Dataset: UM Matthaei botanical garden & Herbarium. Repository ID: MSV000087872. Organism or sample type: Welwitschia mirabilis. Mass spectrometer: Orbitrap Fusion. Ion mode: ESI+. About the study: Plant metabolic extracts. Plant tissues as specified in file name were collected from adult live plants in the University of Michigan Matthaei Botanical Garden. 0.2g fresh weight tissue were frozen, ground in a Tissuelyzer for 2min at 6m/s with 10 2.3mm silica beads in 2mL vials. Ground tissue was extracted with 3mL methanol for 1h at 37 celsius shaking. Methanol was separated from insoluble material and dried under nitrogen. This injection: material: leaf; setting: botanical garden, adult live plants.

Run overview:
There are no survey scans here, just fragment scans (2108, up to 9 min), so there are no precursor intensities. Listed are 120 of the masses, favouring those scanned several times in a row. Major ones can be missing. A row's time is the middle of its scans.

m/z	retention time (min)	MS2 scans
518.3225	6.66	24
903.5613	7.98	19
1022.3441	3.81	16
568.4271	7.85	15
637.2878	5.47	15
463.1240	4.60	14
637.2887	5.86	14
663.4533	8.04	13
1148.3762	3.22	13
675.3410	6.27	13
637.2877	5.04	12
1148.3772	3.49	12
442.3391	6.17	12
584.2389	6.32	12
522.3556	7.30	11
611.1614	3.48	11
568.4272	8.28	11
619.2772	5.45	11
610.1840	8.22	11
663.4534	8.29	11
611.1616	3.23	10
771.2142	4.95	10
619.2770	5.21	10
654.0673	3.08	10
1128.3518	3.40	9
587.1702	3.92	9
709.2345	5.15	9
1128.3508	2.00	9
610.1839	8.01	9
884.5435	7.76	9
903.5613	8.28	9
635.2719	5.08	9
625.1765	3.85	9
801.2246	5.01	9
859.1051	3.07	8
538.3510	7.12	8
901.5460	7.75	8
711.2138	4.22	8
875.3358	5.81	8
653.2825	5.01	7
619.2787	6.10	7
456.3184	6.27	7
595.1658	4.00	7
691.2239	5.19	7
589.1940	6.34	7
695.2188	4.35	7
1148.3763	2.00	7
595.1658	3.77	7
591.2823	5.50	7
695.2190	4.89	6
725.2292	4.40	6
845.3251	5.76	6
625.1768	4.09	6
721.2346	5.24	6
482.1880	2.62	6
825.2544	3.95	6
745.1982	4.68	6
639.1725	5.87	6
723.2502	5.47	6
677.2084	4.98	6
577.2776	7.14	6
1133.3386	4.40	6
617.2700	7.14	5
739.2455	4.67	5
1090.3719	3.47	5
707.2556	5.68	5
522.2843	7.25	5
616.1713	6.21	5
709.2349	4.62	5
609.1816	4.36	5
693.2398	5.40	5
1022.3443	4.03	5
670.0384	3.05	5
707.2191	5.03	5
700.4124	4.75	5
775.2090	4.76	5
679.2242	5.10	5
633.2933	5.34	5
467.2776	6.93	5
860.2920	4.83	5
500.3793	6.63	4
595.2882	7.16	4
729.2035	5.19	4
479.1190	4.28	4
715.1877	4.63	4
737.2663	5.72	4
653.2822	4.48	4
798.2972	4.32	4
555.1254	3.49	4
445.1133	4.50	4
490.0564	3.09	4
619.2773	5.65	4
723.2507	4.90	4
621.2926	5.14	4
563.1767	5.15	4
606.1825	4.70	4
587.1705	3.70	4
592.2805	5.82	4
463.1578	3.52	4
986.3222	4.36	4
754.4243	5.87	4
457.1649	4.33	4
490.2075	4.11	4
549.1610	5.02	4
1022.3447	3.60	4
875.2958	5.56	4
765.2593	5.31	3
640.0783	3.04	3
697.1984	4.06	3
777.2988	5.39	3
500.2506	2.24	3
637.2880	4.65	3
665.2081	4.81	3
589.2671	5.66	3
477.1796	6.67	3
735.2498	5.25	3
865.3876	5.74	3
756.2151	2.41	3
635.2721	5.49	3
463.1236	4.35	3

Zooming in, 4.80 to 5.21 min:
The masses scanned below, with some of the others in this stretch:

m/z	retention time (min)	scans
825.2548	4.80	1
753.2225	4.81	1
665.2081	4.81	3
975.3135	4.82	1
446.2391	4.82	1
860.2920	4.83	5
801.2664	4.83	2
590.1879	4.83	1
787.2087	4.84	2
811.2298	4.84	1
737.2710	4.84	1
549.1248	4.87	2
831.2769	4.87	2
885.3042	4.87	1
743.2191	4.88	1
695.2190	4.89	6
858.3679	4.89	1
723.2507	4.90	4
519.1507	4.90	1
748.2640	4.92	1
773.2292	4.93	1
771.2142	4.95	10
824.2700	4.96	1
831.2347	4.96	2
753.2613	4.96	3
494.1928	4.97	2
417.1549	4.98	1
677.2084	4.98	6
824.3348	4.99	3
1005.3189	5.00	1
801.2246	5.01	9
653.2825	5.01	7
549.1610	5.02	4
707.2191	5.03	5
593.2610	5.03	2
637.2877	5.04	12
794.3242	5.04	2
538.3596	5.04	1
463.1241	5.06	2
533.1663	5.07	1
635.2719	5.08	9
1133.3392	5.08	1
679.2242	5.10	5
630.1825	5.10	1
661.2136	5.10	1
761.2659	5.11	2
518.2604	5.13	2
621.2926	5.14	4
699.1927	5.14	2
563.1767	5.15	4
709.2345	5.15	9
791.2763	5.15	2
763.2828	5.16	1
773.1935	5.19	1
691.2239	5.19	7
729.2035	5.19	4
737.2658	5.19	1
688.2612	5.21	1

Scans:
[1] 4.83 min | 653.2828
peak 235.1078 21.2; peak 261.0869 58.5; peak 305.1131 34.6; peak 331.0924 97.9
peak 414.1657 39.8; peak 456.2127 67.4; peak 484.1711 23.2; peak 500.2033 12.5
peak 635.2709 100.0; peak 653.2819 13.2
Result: Tentative composition C33H41N4O10+. Another ion of the same compound would help confirm this.
Peak assignments: 235.1078 C12H15N2O3+; 261.0869 C13H13N2O4+; 305.1131 C15H17N2O5+; 331.0924 C16H15N2O6+; 414.1657 C21H24N3O6+; 456.2127 C24H30N3O6+; 484.1711 C24H26N3O8+; 500.2033 C25H30N3O8+; 635.2709 C33H39N4O9+ (loss of H2O); 653.2819 C33H41N4O10+ precursor

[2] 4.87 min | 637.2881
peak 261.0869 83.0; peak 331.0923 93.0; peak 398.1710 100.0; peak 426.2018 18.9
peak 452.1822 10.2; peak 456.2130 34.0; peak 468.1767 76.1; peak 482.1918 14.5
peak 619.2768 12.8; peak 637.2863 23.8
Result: Losses from the precursor: H2O to 619.2768. Candidate ion formulas, none certain: C33H41N4O9+ 0.16. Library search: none.

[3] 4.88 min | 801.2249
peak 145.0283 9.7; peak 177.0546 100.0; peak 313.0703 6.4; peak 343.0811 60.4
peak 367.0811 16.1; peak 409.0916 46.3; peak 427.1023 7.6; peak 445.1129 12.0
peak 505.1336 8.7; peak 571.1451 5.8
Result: isoscoparin 2''-[6-(E)-feruloylglucoside], COc1cc(C=CC(=O)OCC2OC(OC3C(c4c(O)cc5oc(-c6ccc(O)c(OC)c6)cc(=O)c5c4O)OC(CO)C(O)C3O)C(O)C(O)C2O)ccc1O or a close isomer (C38H40O19, [M+H]+). Class: Flavonoids.
Peak assignments: 145.0283 C9H5O2+; 177.0546 C10H9O3+; 313.0703 C17H13O6+; 343.0811 C18H15O7+; 367.0811 C20H15O7+; 409.0916 C22H17O8+; 427.1023 C22H19O9+; 445.1129 C22H21O10+; 505.1336 C24H25O12+; 571.1451 C28H27O13+

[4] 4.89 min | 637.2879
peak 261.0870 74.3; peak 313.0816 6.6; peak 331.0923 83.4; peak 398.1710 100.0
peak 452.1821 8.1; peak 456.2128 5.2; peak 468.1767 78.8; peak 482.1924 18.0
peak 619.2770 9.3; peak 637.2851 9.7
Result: Candidate ion formulas, none certain: C33H41N4O9+ 0.18. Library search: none.

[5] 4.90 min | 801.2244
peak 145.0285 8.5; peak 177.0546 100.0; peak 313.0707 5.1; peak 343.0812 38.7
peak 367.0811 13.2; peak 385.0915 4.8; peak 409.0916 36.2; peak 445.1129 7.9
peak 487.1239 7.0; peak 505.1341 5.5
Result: isoscoparin 2''-[6-(E)-feruloylglucoside], COc1cc(C=CC(=O)OCC2OC(OC3C(c4c(O)cc5oc(-c6ccc(O)c(OC)c6)cc(=O)c5c4O)OC(CO)C(O)C3O)C(O)C(O)C2O)ccc1O or a close isomer (C38H40O19, [M+H]+). Class: Flavonoids.
Peak assignments: 145.0285 C9H5O2+; 177.0546 C10H9O3+; 313.0707 C17H13O6+; 343.0812 C18H15O7+; 367.0811 C20H15O7+; 385.0915 C20H17O8+; 409.0916 C22H17O8+; 445.1129 C22H21O10+; 487.1239 C24H23O11+; 505.1341 C24H25O12+

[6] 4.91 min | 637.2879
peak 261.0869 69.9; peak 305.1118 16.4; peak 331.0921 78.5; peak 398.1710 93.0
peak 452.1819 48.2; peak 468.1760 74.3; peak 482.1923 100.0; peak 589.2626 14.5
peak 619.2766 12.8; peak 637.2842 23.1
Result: Tentative composition C33H41N4O9+.
Peak assignments: 261.0869 C13H13N2O4+; 305.1118 C15H17N2O5+; 331.0921 C16H15N2O6+; 398.1710 C21H24N3O5+; 452.1819 C24H26N3O6+; 468.1760 C24H26N3O7+; 482.1923 C25H28N3O7+; 619.2766 C33H39N4O8+ (loss of H2O); 637.2842 C33H41N4O9+ precursor

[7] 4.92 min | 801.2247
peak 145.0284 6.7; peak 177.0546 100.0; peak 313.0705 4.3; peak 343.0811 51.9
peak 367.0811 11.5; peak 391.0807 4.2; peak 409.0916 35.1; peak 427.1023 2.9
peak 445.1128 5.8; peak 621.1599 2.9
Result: isoscoparin 2''-[6-(E)-feruloylglucoside], COc1cc(C=CC(=O)OCC2OC(OC3C(c4c(O)cc5oc(-c6ccc(O)c(OC)c6)cc(=O)c5c4O)OC(CO)C(O)C3O)C(O)C(O)C2O)ccc1O or a close isomer (C38H40O19, [M+H]+). Class: Flavonoids.
Peak assignments: 145.0284 C9H5O2+; 177.0546 C10H9O3+; 313.0705 C17H13O6+; 343.0811 C18H15O7+; 367.0811 C20H15O7+; 391.0807 C22H15O7+; 409.0916 C22H17O8+; 445.1128 C22H21O10+

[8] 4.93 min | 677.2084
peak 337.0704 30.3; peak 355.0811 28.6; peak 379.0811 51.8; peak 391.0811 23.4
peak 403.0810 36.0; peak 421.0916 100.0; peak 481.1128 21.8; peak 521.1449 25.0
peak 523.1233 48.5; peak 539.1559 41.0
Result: C32H37O16+; most likely C32H36O16 as [M+H]+. No structure assigned. Class: Flavonoids.
Peak assignments: 337.0704 C19H13O6+; 355.0811 C19H15O7+; 379.0811 C21H15O7+; 391.0811 C22H15O7+; 421.0916 C23H17O8+; 481.1128 C25H21O10+; 539.1559 C28H27O11+

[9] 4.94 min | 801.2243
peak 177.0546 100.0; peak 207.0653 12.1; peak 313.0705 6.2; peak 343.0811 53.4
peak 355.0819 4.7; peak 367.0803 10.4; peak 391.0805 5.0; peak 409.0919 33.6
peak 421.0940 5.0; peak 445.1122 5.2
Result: isoscoparin 2''-[6-(E)-feruloylglucoside], COc1cc(C=CC(=O)OCC2OC(OC3C(c4c(O)cc5oc(-c6ccc(O)c(OC)c6)cc(=O)c5c4O)OC(CO)C(O)C3O)C(O)C(O)C2O)ccc1O or a close isomer (C38H40O19, [M+H]+). Class: Flavonoids.
Peak assignments: 177.0546 C10H9O3+; 207.0653 C11H11O4+; 313.0705 C17H13O6+; 343.0811 C18H15O7+; 355.0819 C19H15O7+; 367.0803 C20H15O7+; 391.0805 C22H15O7+; 409.0919 C22H17O8+; 421.0940 C23H17O8+; 445.1122 C22H21O10+

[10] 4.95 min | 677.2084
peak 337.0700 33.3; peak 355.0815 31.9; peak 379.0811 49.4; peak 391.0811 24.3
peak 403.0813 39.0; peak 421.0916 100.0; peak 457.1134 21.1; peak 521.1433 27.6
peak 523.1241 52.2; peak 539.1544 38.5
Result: C32H37O16+; most likely C32H36O16 as [M+H]+. No structure assigned. Class: Flavonoids.
Peak assignments: 337.0700 C19H13O6+; 355.0815 C19H15O7+; 379.0811 C21H15O7+; 391.0811 C22H15O7+; 421.0916 C23H17O8+; 457.1134 C23H21O10+; 539.1544 C28H27O11+

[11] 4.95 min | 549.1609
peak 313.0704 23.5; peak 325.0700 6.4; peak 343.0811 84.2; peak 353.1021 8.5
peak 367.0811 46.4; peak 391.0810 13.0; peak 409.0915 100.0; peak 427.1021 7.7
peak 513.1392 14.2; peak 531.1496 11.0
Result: C26H29O13+; most likely C26H28O13 as [M+H]+. No structure assigned. Class: Flavonoids.
Peak assignments: 313.0704 C17H13O6+; 325.0700 C18H13O6+; 343.0811 C18H15O7+; 353.1021 C20H17O6+; 367.0811 C20H15O7+; 427.1021 C22H19O9+; 513.1392 C26H25O11+ (loss of 2 H2O); 531.1496 C26H27O12+ (loss of H2O)

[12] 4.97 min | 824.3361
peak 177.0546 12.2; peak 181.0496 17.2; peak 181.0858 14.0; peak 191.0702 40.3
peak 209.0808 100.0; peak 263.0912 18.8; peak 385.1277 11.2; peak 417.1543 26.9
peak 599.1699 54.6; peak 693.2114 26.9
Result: Composition C39H54NO18+; not identified further. Class: Lignan glycosides.
Peak assignments: 177.0546 C10H9O3+; 181.0496 C9H9O4+; 181.0858 C10H13O3+; 191.0702 C11H11O3+; 209.0808 C11H13O4+; 263.0912 C14H15O5+; 385.1277 C21H21O7+; 417.1543 C22H25O8+; 599.1699 C22H33NO18+•

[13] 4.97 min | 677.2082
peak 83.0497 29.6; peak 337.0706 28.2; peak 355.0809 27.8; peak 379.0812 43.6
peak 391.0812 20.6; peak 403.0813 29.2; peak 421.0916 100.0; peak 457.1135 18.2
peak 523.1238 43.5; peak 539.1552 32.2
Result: C32H37O16+; most likely C32H36O16 as [M+H]+. No structure assigned. Class: Flavonoids.
Peak assignments: 83.0497 C5H7O+; 337.0706 C19H13O6+; 355.0809 C19H15O7+; 379.0812 C21H15O7+; 391.0812 C22H15O7+; 421.0916 C23H17O8+; 457.1135 C23H21O10+; 539.1552 C28H27O11+

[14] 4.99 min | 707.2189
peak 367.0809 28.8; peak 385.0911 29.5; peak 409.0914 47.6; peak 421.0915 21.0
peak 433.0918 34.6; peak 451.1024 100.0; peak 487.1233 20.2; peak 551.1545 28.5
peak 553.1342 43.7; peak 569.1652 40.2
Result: C33H39O17+; most likely C33H38O17 as [M+H]+. No structure assigned. Class: Flavonoids.
Peak assignments: 367.0809 C20H15O7+; 385.0911 C20H17O8+; 409.0914 C22H17O8+; 421.0915 C23H17O8+; 451.1024 C24H19O9+; 487.1233 C24H23O11+; 569.1652 C29H29O12+

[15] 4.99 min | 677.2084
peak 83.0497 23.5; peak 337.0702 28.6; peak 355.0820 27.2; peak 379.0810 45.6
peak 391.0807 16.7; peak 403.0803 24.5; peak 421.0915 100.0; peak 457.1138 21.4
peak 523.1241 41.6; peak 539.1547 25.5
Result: C32H37O16+; most likely C32H36O16 as [M+H]+. No structure assigned. Class: Flavonoids.
Peak assignments: 83.0497 C5H7O+; 337.0702 C19H13O6+; 355.0820 C19H15O7+; 379.0810 C21H15O7+; 391.0807 C22H15O7+; 421.0915 C23H17O8+; 457.1138 C23H21O10+; 539.1547 C28H27O11+

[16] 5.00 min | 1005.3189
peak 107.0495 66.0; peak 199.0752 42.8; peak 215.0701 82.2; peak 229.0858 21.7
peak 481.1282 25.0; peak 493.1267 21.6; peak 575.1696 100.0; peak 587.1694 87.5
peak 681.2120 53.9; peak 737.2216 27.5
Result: C54H53O19+; most likely C54H52O19 as [M+H]+. No structure assigned. Class: 2-arylbenzofuran flavonoids.
Peak assignments: 107.0495 C7H7O+; 199.0752 C13H11O2+; 215.0701 C13H11O3+; 229.0858 C14H13O3+; 481.1282 C29H21O7+; 493.1267 C30H21O7+; 575.1696 C35H27O8+; 587.1694 C36H27O8+; 681.2120 C42H33O9+; 737.2216 C41H37O13+

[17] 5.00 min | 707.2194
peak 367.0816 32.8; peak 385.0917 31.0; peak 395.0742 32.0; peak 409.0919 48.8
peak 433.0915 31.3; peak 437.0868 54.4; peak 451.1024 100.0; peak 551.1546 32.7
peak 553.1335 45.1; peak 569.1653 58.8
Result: C33H39O17+; most likely C33H38O17 as [M+H]+. No structure assigned. Class: Flavonoids.
Peak assignments: 367.0816 C20H15O7+; 385.0917 C20H17O8+; 409.0919 C22H17O8+; 437.0868 C23H17O9+; 451.1024 C24H19O9+; 569.1653 C29H29O12+

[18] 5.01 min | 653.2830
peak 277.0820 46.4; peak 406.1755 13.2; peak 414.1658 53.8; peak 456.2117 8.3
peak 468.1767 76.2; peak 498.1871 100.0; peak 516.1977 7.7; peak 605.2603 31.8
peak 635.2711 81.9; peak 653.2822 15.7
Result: Tentative composition C33H41N4O10+. Another ion of the same compound would help confirm this.
Peak assignments: 277.0820 C13H13N2O5+; 406.1755 C23H24N3O4+; 414.1658 C21H24N3O6+; 456.2117 C24H30N3O6+; 468.1767 C24H26N3O7+; 498.1871 C25H28N3O8+; 516.1977 C25H30N3O9+; 605.2603 C32H37N4O8+ (loss of CH4O2); 635.2711 C33H39N4O9+ (loss of H2O); 653.2822 C33H41N4O10+ precursor

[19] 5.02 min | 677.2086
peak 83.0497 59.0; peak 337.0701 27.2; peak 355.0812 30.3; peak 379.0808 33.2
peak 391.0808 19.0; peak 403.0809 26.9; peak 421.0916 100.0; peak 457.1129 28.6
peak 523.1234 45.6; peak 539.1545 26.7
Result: C32H37O16+; most likely C32H36O16 as [M+H]+. No structure assigned. Class: Flavonoids.
Peak assignments: 83.0497 C5H7O+; 337.0701 C19H13O6+; 355.0812 C19H15O7+; 379.0808 C21H15O7+; 391.0808 C22H15O7+; 421.0916 C23H17O8+; 457.1129 C23H21O10+; 539.1545 C28H27O11+

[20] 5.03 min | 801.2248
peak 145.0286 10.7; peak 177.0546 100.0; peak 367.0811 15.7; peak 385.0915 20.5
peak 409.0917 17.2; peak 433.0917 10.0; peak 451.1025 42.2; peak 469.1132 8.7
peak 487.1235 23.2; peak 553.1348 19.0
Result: Tentatively COc1cc(C=CC(=O)OC2C(c3c(O)c(C4OC(CO)C(O)C(O)C4O)c(O)c4c(=O)cc(-c5ccc(O)c(OC)c5)oc34)OC(CO)C(O)C2O)ccc1O or a related isomer (C38H40O19, [M+H]+). Class: Flavonoids.
Ranked candidates for C38H40O19 [M+H]+: COc1cc(C=CC(=O)OC2C(c3c(O)c(C4OC(CO)C(O)C(O)C4O)c(O)c4c(=O)cc(-c5ccc(O)c(OC)c5)oc34)OC(CO)C(O)C2O)ccc1O, p=18%; COc1cc(C=CC(=O)OC2C(c3c(O)c(C4OC(CO)C(O)C(O)C4O)c4oc(-c5ccc(O)c(OC)c5)cc(=O)c4c3O)OC(CO)C(O)C2O)ccc1O, p=14%; none of these, p=68%
Peak assignments: 145.0286 C9H5O2+; 177.0546 C10H9O3+; 367.0811 C20H15O7+; 385.0915 C20H17O8+; 409.0917 C22H17O8+; 433.0917 C24H17O8+; 451.1025 C24H19O9+; 469.1132 C24H21O10+; 487.1235 C24H23O11+; 553.1348 C28H25O12+

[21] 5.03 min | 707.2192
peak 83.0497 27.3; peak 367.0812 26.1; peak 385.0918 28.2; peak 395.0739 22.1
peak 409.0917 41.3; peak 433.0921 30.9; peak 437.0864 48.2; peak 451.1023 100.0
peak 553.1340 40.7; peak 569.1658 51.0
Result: C33H39O17+; most likely C33H38O17 as [M+H]+. No structure assigned. Class: Flavonoids.
Peak assignments: 83.0497 C5H7O+; 367.0812 C20H15O7+; 385.0918 C20H17O8+; 409.0917 C22H17O8+; 437.0864 C23H17O9+; 451.1023 C24H19O9+; 569.1658 C29H29O12+

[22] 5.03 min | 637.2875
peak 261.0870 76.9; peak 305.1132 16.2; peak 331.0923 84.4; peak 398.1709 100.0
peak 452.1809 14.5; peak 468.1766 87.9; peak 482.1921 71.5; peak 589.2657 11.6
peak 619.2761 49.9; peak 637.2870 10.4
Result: Losses from the precursor: H2O to 619.2761. Candidate ion formulas, none certain: C33H41N4O9+ 0.19. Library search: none.

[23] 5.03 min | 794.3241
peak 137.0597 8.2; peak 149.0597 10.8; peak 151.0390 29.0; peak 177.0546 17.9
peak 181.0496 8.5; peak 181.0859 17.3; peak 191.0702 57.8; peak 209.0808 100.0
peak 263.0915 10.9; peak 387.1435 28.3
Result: Tentatively COc1cc(C(O)C(CO)Oc2c(OC)cc(C3OC(c4cc(OC)c(O)c(OC)c4)C4COCC34)cc2OC)ccc1OC1OC(CO)C(O)C(O)C1O or a related isomer (C38H48O17, [M+NH4]+). Class: Lignan glycosides.
Peak assignments: 137.0597 C8H9O2+; 149.0597 C9H9O2+; 151.0390 C8H7O3+; 177.0546 C10H9O3+; 181.0496 C9H9O4+; 181.0859 C10H13O3+; 191.0702 C11H11O3+; 209.0808 C11H13O4+; 263.0915 C14H15O5+; 387.1435 C21H23O7+

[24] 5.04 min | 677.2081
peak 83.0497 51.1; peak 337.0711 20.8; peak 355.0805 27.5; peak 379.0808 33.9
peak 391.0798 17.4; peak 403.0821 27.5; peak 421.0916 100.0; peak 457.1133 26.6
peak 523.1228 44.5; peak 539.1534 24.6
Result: C32H37O16+; most likely C32H36O16 as [M+H]+. No structure assigned. Class: Flavonoids.
Peak assignments: 83.0497 C5H7O+; 337.0711 C19H13O6+; 355.0805 C19H15O7+; 379.0808 C21H15O7+; 391.0798 C22H15O7+; 421.0916 C23H17O8+; 457.1133 C23H21O10+; 539.1534 C28H27O11+

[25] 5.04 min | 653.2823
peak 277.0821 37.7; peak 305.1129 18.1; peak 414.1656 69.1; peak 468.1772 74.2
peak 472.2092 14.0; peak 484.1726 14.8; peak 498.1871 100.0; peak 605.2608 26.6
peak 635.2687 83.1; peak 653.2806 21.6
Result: Tentative composition C33H41N4O10+. Another ion of the same compound would help confirm this.
Peak assignments: 277.0821 C13H13N2O5+; 305.1129 C15H17N2O5+; 414.1656 C21H24N3O6+; 468.1772 C24H26N3O7+; 472.2092 C24H30N3O7+; 484.1726 C24H26N3O8+; 498.1871 C25H28N3O8+; 605.2608 C32H37N4O8+ (loss of CH4O2); 635.2687 C33H39N4O9+ (loss of H2O); 653.2806 C33H41N4O10+ precursor

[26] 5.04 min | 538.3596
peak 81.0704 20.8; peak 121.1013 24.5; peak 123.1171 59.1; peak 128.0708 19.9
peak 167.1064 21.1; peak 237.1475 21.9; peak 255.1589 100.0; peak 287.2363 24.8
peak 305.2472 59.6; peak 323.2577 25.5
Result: Tentative composition C26H52NO10+.
Peak assignments: 81.0704 C6H9+; 121.1013 C9H13+; 123.1171 C9H15+; 167.1064 C10H15O2+; 255.1589 C14H23O4+; 287.2363 C20H31O+

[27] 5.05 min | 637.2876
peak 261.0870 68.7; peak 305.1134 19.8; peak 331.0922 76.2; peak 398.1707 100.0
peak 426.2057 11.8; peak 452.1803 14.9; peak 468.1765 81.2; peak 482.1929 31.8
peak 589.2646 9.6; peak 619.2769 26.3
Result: Losses from the precursor: H2O to 619.2769. Candidate ion formulas, none certain: C33H41N4O9+ 0.19. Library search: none.

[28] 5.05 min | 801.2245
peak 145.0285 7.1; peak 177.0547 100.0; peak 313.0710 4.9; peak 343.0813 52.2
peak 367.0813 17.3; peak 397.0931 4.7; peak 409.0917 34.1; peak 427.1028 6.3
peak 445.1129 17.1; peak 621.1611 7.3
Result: isoscoparin 2''-[6-(E)-feruloylglucoside], COc1cc(C=CC(=O)OCC2OC(OC3C(c4c(O)cc5oc(-c6ccc(O)c(OC)c6)cc(=O)c5c4O)OC(CO)C(O)C3O)C(O)C(O)C2O)ccc1O or a close isomer (C38H40O19, [M+H]+). Class: Flavonoids.
Peak assignments: 145.0285 C9H5O2+; 177.0547 C10H9O3+; 313.0710 C17H13O6+; 343.0813 C18H15O7+; 367.0813 C20H15O7+; 397.0931 C21H17O8+; 409.0917 C22H17O8+; 427.1028 C22H19O9+; 445.1129 C22H21O10+; 621.1611 C32H29O13+

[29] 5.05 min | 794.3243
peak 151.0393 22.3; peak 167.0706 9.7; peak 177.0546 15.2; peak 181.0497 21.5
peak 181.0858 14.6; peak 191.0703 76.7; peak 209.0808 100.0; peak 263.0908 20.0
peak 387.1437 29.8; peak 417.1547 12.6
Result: Tentatively COc1cc(C(O)C(CO)Oc2c(OC)cc(C3OC(c4cc(OC)c(O)c(OC)c4)C4COCC34)cc2OC)ccc1OC1OC(CO)C(O)C(O)C1O or a related isomer (C38H48O17, [M+NH4]+). Class: Lignan glycosides.
Peak assignments: 151.0393 C8H7O3+; 167.0706 C9H11O3+; 177.0546 C10H9O3+; 181.0497 C9H9O4+; 181.0858 C10H13O3+; 191.0703 C11H11O3+; 209.0808 C11H13O4+; 263.0908 C14H15O5+; 387.1437 C21H23O7+; 417.1547 C22H25O8+

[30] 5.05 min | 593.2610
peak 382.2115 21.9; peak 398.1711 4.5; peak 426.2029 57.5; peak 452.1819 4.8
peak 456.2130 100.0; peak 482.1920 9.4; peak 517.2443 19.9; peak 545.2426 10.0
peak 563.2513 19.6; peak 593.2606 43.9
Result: Tentative composition C30H41O12+. A better scan would help confirm this.
Peak assignments: 426.2029 C25H30O6+•; 456.2130 C26H32O7+•; 517.2443 C28H37O9+ (loss of C2H4O3); 563.2513 C29H39O11+ (loss of CH2O); 593.2606 C30H41O12+ precursor

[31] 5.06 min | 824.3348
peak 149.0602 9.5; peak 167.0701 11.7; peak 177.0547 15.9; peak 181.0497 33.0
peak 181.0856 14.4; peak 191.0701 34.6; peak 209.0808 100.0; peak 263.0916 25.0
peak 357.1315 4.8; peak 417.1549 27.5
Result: C39H54NO18+; most likely C39H50O18 as [M+NH4]+. No structure assigned. Class: Lignan glycosides.
Ranked candidates for C39H50O18 [M+NH4]+: COc1cc(C2OCC3C(c4cc(OC)c(OC(CO)C(O)c5cc(OC)c(OC6OC(CO)C(O)C(O)C6O)c(OC)c5)c(OC)c4)OCC23)cc(OC)c1O, p=9%; COc1cc(C(O)C(CO)Oc2c(OC)cc(C3OCC4C(c5cc(OC)c(OC6OC(CO)C(O)C(O)C6O)c(OC)c5)OCC34)cc2OC)cc(OC)c1O, p=7%; none of these, p=84%
Peak assignments: 149.0602 C9H9O2+; 167.0701 C9H11O3+; 177.0547 C10H9O3+; 181.0497 C9H9O4+; 181.0856 C10H13O3+; 191.0701 C11H11O3+; 209.0808 C11H13O4+; 263.0916 C14H15O5+; 417.1549 C22H25O8+

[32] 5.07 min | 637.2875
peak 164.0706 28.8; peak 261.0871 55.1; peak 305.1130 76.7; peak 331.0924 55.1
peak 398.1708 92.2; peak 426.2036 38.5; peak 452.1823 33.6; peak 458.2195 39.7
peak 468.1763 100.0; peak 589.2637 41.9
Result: C33H41N4O9+; most likely C33H40N4O9 as [M+H]+. No structure assigned. A better scan would help confirm this.
Peak assignments: 164.0706 C9H10NO2+; 261.0871 C13H13N2O4+; 305.1130 C15H17N2O5+; 331.0924 C16H15N2O6+; 398.1708 C21H24N3O5+; 426.2036 C23H28N3O5+; 452.1823 C24H26N3O6+; 458.2195 C25H32NO7+; 468.1763 C24H26N3O7+; 589.2637 C32H37N4O7+ (loss of CH4O2)

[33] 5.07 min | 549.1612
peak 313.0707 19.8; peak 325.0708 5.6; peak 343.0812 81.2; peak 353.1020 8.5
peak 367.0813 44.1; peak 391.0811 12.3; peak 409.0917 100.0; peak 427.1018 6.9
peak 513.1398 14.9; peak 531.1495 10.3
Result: C26H29O13+; most likely C26H28O13 as [M+H]+. No structure assigned. Class: Flavonoids.
Peak assignments: 313.0707 C17H13O6+; 325.0708 C18H13O6+; 343.0812 C18H15O7+; 353.1020 C20H17O6+; 367.0813 C20H15O7+; 427.1018 C22H19O9+; 513.1398 C26H25O11+ (loss of 2 H2O); 531.1495 C26H27O12+ (loss of H2O)

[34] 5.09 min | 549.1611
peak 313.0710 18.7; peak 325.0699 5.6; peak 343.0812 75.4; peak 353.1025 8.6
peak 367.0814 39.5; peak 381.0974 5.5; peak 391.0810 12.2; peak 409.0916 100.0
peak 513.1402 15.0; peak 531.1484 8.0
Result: C26H29O13+; most likely C26H28O13 as [M+H]+. No structure assigned. Class: Flavonoids.
Peak assignments: 313.0710 C17H13O6+; 325.0699 C18H13O6+; 343.0812 C18H15O7+; 353.1025 C20H17O6+; 367.0814 C20H15O7+; 381.0974 C21H17O7+; 513.1402 C26H25O11+ (loss of 2 H2O); 531.1484 C26H27O12+ (loss of H2O)

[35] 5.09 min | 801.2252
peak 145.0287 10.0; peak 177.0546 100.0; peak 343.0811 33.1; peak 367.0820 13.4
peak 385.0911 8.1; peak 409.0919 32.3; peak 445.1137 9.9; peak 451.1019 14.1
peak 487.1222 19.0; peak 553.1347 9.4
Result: isoscoparin 2''-[6-(E)-feruloylglucoside], COc1cc(C=CC(=O)OCC2OC(OC3C(c4c(O)cc5oc(-c6ccc(O)c(OC)c6)cc(=O)c5c4O)OC(CO)C(O)C3O)C(O)C(O)C2O)ccc1O or a close isomer (C38H40O19, [M+H]+). Class: Flavonoids.
Peak assignments: 145.0287 C9H5O2+; 177.0546 C10H9O3+; 343.0811 C18H15O7+; 367.0820 C20H15O7+; 385.0911 C20H17O8+; 409.0919 C22H17O8+; 445.1137 C22H21O10+; 451.1019 C24H19O9+; 487.1222 C24H23O11+; 553.1347 C28H25O12+

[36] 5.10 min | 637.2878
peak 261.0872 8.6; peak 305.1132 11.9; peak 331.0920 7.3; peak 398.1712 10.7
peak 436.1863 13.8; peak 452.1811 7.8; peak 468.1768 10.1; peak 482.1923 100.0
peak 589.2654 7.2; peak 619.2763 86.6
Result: C33H41N4O9+; most likely C33H40N4O9 as [M+H]+. No structure assigned. A better scan would help confirm this.
Peak assignments: 261.0872 C13H13N2O4+; 305.1132 C15H17N2O5+; 331.0920 C16H15N2O6+; 398.1712 C21H24N3O5+; 436.1863 C24H26N3O5+; 452.1811 C24H26N3O6+; 468.1768 C24H26N3O7+; 482.1923 C25H28N3O7+; 589.2654 C32H37N4O7+ (loss of CH4O2); 619.2763 C33H39N4O8+ (loss of H2O)

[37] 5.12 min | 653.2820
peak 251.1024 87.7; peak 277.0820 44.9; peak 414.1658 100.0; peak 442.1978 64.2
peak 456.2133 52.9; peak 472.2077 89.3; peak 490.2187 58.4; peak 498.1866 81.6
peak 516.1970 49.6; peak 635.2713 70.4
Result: Tentative composition C33H41N4O10+. Another ion of the same compound would help confirm this.
Peak assignments: 251.1024 C12H15N2O4+; 277.0820 C13H13N2O5+; 414.1658 C21H24N3O6+; 442.1978 C23H28N3O6+; 456.2133 C24H30N3O6+; 472.2077 C24H30N3O7+; 490.2187 C24H32N3O8+; 498.1866 C25H28N3O8+; 516.1970 C25H30N3O9+; 635.2713 C33H39N4O9+ (loss of H2O)

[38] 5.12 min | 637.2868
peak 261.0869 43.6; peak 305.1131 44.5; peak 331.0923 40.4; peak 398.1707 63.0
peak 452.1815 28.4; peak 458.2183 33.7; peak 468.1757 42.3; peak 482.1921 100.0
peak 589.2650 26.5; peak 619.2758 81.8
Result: Tentative composition C33H41N4O9+. A better scan would help confirm this.
Peak assignments: 261.0869 C13H13N2O4+; 305.1131 C15H17N2O5+; 331.0923 C16H15N2O6+; 398.1707 C21H24N3O5+; 452.1815 C24H26N3O6+; 458.2183 C25H32NO7+; 468.1757 C24H26N3O7+; 482.1921 C25H28N3O7+; 589.2650 C32H37N4O7+ (loss of CH4O2); 619.2758 C33H39N4O8+ (loss of H2O)

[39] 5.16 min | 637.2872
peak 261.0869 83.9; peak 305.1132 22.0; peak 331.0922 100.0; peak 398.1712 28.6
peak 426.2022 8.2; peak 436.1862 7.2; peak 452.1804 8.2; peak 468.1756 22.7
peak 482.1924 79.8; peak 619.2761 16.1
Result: Tentative composition C33H41N4O9+. A better scan would help confirm this.
Peak assignments: 261.0869 C13H13N2O4+; 305.1132 C15H17N2O5+; 331.0922 C16H15N2O6+; 398.1712 C21H24N3O5+; 426.2022 C23H28N3O5+; 436.1862 C24H26N3O5+; 452.1804 C24H26N3O6+; 468.1756 C24H26N3O7+; 482.1924 C25H28N3O7+; 619.2761 C33H39N4O8+ (loss of H2O)

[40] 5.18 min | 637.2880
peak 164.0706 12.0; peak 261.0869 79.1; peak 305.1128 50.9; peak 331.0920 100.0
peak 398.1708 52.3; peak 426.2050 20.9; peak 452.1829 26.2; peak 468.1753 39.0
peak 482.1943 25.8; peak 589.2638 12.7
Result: C33H41N4O9+; most likely C33H40N4O9 as [M+H]+. No structure assigned. Class: Tetrapyrroles and derivatives. A better scan would help confirm this.
Peak assignments: 164.0706 C9H10NO2+; 261.0869 C13H13N2O4+; 305.1128 C15H17N2O5+; 331.0920 C16H15N2O6+; 398.1708 C21H24N3O5+; 452.1829 C24H26N3O6+; 468.1753 C24H26N3O7+; 589.2638 C32H37N4O7+ (loss of CH4O2)

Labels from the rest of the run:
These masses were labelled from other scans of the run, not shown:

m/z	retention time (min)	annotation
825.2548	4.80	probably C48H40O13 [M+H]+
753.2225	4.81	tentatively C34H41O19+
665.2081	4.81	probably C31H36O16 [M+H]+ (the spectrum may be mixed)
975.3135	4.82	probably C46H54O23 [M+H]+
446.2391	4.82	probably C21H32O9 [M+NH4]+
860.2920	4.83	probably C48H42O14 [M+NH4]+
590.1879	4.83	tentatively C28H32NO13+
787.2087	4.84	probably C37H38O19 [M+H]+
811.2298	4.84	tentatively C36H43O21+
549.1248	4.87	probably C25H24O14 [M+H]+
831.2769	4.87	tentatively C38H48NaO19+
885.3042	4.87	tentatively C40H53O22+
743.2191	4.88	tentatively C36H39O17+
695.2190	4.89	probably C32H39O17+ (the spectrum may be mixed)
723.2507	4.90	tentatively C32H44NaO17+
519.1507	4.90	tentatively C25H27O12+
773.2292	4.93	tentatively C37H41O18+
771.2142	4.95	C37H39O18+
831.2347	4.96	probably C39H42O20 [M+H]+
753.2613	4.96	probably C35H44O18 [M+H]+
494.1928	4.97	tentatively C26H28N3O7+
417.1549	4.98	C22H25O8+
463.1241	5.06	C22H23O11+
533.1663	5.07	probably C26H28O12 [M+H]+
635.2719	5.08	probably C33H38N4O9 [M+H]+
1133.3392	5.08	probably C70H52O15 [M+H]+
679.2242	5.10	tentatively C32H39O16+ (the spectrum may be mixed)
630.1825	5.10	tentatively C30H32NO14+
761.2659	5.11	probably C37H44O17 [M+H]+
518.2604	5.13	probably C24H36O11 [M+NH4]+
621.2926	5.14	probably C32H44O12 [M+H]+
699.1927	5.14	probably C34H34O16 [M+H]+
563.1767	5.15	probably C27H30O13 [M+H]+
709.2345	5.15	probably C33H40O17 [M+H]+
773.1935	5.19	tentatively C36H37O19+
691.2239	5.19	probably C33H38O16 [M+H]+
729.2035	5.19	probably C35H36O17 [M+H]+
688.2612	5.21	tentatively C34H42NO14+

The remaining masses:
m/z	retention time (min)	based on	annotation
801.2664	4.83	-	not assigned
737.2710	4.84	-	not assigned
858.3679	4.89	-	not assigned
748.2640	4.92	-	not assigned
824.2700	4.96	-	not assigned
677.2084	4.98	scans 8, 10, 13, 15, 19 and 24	probably C32H36O16 [M+H]+
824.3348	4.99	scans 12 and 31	probably C39H50O18 [M+NH4]+
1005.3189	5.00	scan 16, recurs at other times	probably C54H52O19 [M+H]+ (perhaps background, or a peak's tail)
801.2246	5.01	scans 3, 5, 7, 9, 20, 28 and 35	isoscoparin 2''-[6-(E)-feruloylglucoside] or an isomer, C38H40O19 [M+H]+
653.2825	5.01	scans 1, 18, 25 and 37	tentatively C33H41N4O10+
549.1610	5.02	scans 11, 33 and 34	probably C26H28O13 [M+H]+
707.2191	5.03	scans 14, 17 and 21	probably C33H38O17 [M+H]+
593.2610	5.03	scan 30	tentatively C30H41O12+
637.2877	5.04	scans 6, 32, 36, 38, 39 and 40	probably C33H40N4O9 [M+H]+
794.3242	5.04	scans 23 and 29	tentatively COc1cc(C(O)C(CO)Oc2c(OC)cc(C3OC(c4cc(OC)c(O)c(OC)c4)C4COCC34)cc2OC)ccc1OC1OC(CO)C(O)C(O)C1O or an isomer, C38H48O17 [M+NH4]+
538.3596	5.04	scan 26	tentatively C26H52NO10+
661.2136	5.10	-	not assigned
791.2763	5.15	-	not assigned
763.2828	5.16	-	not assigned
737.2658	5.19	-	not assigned